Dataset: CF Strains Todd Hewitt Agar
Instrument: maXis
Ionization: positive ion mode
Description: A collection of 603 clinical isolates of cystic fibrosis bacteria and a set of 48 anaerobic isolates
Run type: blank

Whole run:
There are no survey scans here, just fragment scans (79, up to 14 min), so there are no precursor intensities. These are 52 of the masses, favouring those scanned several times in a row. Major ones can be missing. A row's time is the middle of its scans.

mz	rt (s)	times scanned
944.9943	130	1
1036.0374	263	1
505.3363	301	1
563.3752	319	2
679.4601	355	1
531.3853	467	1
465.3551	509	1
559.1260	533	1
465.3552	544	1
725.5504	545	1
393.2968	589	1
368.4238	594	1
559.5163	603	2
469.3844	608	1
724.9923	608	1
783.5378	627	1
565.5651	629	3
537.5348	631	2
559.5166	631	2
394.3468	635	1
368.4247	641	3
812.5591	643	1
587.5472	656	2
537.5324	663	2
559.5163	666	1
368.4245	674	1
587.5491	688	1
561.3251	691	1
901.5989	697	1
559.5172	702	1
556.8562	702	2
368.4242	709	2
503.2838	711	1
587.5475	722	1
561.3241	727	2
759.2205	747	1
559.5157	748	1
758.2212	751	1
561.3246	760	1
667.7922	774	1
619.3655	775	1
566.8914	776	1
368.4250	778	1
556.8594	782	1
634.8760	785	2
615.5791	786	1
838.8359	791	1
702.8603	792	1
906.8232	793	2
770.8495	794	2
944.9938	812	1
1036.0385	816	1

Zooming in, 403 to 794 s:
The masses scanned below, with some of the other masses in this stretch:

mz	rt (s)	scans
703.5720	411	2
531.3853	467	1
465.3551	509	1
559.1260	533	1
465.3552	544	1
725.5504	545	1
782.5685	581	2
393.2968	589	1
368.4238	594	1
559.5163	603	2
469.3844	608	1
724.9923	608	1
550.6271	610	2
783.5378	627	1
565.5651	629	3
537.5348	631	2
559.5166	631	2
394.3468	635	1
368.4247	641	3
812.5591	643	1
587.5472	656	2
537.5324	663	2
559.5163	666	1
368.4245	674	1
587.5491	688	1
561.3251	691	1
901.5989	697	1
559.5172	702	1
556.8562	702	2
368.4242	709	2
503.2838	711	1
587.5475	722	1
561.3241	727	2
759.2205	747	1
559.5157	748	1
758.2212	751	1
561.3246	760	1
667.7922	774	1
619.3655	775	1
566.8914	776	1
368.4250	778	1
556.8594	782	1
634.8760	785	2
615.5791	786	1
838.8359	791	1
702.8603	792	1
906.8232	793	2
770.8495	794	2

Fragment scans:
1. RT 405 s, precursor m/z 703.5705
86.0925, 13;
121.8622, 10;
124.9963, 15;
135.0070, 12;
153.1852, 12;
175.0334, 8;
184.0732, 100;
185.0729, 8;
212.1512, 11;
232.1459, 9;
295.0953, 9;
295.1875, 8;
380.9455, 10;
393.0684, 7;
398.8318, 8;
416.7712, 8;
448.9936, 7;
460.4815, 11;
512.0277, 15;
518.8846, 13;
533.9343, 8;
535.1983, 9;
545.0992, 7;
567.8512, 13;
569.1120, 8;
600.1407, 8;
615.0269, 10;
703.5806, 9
Level 3: SM 34:1;O2 | C39H79N2O6P | [M+H]+.
Peak assignments: 703.5806: C39H80N2O6P+ precursor; 184.0732: C5H15NO4P+

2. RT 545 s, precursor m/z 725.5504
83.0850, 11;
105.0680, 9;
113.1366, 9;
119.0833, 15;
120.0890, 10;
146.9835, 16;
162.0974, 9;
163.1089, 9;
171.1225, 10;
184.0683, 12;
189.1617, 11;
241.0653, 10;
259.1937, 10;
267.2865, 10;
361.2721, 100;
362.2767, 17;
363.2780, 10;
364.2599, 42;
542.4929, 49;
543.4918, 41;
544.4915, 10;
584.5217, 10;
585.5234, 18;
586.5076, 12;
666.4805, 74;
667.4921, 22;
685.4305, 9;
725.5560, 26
By mass alone: 83.0850 C6H11+. No formula scored well. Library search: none.

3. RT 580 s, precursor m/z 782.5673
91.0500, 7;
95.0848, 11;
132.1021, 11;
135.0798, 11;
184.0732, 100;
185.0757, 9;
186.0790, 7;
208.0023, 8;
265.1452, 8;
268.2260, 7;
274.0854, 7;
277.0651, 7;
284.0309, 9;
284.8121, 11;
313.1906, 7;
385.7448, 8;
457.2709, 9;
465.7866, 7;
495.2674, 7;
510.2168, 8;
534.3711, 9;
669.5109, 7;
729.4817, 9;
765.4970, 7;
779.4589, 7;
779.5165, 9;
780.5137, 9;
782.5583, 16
Probably PC 36:4, C44H80NO8P, as [M+H]+.
Peak assignments: 782.5583: C44H81NO8P+ precursor; 534.3711: C31H53NO4P+; 457.2709: C24H42O6P+; 313.1906: C17H30O3P+; 274.0854: C18H12NO2+; 268.2260: C16H30NO2+; 184.0732: C5H15NO4P+; 135.0798: C9H11O+; 132.1021: C6H14NO2+; 95.0848: C7H11+

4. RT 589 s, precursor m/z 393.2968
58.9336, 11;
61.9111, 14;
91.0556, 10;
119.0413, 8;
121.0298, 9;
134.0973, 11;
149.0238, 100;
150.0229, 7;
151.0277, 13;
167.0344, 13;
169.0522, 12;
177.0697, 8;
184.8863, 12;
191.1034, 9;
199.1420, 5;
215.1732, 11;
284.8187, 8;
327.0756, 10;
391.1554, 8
Ion formula C22H42NaO4+; adduct and structure open. This scan alone may not settle the call.

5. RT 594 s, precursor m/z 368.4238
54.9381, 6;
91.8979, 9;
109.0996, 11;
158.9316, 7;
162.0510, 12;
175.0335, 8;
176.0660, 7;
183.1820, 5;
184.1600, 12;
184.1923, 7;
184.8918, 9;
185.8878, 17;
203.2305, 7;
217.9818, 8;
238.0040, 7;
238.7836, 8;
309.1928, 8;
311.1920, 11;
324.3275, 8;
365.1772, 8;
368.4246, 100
Best ion formula, uncertain: C25H54N+. This scan alone may not settle the call.

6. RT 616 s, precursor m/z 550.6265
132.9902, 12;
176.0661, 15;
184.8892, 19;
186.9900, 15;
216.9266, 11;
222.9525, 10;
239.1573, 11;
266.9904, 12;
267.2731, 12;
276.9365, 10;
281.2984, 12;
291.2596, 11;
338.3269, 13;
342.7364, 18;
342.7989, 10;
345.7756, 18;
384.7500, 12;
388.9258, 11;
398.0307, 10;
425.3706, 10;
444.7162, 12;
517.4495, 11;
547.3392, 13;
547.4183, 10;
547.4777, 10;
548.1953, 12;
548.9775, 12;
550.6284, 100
Best ion formula, uncertain: C38H80N+. This scan alone may not settle the call. Some main peaks are unassigned, so the spectrum may be mixed.

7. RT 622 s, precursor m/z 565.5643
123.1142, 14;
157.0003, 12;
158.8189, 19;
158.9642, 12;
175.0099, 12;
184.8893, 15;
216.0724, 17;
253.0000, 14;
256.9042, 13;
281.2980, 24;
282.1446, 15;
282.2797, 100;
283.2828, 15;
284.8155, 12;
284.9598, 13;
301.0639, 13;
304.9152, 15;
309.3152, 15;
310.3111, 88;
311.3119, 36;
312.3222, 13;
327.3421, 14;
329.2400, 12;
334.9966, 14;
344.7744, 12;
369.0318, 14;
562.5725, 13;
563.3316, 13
Ion formula C36H73N2O2+; adduct and structure open. This scan alone may not settle the call. Some main peaks are unassigned, so the spectrum may be mixed.

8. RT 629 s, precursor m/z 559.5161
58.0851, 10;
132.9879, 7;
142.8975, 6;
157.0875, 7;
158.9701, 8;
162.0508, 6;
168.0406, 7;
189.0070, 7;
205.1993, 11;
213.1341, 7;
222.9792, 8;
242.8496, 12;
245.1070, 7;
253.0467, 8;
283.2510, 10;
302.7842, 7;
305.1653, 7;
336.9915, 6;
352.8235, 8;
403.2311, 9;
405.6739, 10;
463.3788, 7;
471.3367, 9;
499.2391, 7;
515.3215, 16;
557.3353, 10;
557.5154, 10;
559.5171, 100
Best ion formula, uncertain: C34H68N2NaO2+. This ion alone may not settle the call.

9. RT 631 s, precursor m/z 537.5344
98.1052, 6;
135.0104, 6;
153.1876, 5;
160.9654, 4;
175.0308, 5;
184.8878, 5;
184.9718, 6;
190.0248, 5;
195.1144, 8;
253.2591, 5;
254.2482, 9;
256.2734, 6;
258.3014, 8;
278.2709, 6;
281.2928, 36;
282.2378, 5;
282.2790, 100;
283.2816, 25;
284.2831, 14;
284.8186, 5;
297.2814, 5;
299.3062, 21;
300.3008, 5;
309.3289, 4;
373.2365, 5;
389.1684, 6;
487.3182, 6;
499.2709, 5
Best ion formula, uncertain: C34H69N2O2+.
Peak assignments: 299.3062: C18H39N2O+; 282.2790: C18H36NO+; 281.2928: C18H37N2+; 254.2482: C16H32NO+
Chance of each structure for C34H68N2O2 [M+H]+: 0.29 N-[2-(hexadecanoylamino)ethyl]hexadecanamide, CCCCCCCCCCCCCCCC(=O)NCCNC(=O)CCCCCCCCCCCCCCC; 0.71 other

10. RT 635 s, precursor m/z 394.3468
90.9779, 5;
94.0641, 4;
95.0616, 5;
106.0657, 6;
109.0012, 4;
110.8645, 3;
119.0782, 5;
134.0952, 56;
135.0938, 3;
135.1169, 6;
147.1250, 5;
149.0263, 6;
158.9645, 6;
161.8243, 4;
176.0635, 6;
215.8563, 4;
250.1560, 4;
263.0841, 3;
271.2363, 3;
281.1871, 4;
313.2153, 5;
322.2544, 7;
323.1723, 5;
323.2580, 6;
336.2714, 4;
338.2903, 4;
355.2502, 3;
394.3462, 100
Ion C28H44N+, likely [M+H]+ of C28H43N; structure open. Likely class: Benzene and substituted derivatives.
Peak assignments: 394.3462: C28H44N+ precursor; 322.2544: C23H32N+ (C5H12 lost); 135.1169: C10H15+; 134.0952: C9H12N+; 106.0657: C7H8N+; 94.0641: C6H8N+

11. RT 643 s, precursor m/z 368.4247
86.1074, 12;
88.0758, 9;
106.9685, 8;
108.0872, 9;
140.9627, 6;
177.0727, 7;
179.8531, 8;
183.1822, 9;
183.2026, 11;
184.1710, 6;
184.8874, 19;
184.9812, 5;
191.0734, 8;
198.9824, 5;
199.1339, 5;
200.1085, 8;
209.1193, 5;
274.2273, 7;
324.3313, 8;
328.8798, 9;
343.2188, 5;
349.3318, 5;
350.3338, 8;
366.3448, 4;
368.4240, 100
Best ion formula, uncertain: C25H54N+. This scan alone may not settle the call.

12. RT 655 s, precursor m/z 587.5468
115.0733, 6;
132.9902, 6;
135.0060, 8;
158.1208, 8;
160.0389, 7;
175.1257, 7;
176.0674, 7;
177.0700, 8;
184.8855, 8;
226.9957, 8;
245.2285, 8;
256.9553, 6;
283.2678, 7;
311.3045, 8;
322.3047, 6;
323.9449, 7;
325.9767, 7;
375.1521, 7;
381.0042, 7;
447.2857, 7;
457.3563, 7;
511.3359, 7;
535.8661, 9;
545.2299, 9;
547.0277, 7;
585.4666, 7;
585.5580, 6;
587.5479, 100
Best ion formula, uncertain: C36H72N2NaO2+. This ion alone may not settle the call.

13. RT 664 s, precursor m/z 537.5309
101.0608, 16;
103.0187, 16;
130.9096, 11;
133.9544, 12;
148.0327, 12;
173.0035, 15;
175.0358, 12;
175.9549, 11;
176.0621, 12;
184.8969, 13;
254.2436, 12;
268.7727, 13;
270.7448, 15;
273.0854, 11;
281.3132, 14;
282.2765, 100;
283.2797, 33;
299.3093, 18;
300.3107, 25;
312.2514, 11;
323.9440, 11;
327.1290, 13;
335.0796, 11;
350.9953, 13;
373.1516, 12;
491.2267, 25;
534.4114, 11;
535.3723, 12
Best ion formula, uncertain: C34H69N2O2+. This scan alone may not settle the call. Some main peaks are unassigned, so the spectrum may be mixed.

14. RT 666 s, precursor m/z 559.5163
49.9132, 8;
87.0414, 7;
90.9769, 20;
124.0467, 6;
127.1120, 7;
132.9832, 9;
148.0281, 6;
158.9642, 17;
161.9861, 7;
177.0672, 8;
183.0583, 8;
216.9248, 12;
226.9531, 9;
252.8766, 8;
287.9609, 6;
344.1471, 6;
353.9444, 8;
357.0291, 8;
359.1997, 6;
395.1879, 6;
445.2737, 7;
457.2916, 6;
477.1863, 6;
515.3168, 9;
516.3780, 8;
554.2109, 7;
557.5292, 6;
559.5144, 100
Best ion formula, uncertain: C34H68N2NaO2+. This ion alone may not settle the call.

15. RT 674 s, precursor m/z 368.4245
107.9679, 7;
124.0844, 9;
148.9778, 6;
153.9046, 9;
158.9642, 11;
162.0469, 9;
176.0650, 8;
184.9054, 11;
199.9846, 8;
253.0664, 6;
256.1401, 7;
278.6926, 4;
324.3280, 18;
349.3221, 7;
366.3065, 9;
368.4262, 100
Best ion formula, uncertain: C25H54N+. This scan alone may not settle the call.

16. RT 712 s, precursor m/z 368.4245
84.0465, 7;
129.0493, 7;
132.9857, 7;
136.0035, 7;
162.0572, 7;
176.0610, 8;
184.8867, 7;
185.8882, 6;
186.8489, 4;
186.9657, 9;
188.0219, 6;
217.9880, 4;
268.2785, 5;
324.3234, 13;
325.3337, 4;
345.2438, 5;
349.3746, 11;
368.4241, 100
Best ion formula, uncertain: C25H54N+. This scan alone may not settle the call.

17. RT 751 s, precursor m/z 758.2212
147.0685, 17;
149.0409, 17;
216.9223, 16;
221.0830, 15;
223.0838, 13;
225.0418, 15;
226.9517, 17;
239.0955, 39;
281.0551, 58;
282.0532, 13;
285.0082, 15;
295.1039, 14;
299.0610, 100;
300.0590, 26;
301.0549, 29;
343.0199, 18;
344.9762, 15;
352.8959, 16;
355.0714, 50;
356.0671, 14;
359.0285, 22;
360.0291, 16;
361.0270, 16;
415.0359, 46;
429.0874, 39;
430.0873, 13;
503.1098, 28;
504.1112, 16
Reads as siloxane background ion. This scan alone may not settle the call.

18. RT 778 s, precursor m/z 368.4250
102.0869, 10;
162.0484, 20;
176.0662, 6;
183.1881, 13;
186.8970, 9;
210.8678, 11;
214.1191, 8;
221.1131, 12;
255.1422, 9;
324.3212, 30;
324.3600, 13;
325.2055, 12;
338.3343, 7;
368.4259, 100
Best ion formula, uncertain: C25H54N+.

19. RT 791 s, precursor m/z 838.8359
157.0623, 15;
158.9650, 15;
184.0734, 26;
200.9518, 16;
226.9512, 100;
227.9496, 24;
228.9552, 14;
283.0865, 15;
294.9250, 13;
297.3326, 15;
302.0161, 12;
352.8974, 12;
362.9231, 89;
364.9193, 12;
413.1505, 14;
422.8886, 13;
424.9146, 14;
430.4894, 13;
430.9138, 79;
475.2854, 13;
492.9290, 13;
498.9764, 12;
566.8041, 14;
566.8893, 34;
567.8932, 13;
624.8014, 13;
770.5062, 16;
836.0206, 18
Reads as salt cluster ion. This scan alone may not settle the call.

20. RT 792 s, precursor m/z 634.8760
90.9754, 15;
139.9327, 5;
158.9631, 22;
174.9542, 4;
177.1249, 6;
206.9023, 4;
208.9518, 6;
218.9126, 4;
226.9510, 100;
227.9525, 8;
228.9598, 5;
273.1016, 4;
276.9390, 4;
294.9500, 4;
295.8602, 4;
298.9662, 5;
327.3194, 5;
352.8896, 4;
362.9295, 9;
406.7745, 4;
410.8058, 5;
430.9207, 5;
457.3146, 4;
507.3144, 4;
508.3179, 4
Reads as salt cluster ion. This scan alone may not settle the call.

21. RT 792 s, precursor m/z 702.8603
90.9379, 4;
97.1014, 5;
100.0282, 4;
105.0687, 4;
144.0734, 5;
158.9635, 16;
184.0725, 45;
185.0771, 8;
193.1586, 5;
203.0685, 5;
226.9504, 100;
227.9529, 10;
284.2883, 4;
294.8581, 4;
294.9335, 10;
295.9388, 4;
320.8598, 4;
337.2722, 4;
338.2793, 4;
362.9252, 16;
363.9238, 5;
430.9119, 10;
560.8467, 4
Reads as salt cluster ion. This scan alone may not settle the call.

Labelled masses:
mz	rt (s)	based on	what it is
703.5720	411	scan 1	SM 34:1;O2, C39H79N2O6P [M+H]+
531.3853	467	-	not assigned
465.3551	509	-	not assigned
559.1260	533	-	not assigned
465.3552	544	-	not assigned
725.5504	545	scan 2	not assigned
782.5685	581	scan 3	likely PC 36:4, C44H80NO8P [M+H]+
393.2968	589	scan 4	probably C22H42NaO4+
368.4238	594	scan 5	tentatively C25H54N+
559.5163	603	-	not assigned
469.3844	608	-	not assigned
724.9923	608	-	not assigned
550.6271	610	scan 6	tentatively C38H80N+ (the spectrum may be mixed)
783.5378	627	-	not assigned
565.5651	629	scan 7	probably C36H73N2O2+ (the spectrum may be mixed)
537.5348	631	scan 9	tentatively C34H69N2O2+
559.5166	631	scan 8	tentatively C34H68N2NaO2+
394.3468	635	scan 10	probably C28H43N [M+H]+
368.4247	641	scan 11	tentatively C25H54N+
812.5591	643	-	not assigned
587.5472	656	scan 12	tentatively C36H72N2NaO2+
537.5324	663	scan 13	tentatively C34H69N2O2+ (the spectrum may be mixed)
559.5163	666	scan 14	tentatively C34H68N2NaO2+
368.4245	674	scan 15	tentatively C25H54N+
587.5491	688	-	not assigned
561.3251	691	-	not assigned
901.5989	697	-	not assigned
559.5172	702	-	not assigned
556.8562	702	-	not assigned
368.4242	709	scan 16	tentatively C25H54N+
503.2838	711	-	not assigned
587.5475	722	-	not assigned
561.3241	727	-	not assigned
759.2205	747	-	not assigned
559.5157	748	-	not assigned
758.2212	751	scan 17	probably a siloxane background ion
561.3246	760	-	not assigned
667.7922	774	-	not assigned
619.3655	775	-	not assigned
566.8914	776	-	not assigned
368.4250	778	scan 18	tentatively C25H54N+
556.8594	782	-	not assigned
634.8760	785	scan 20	probably a salt cluster ion
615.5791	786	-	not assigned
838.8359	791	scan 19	probably a salt cluster ion
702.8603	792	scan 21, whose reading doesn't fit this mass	not assigned
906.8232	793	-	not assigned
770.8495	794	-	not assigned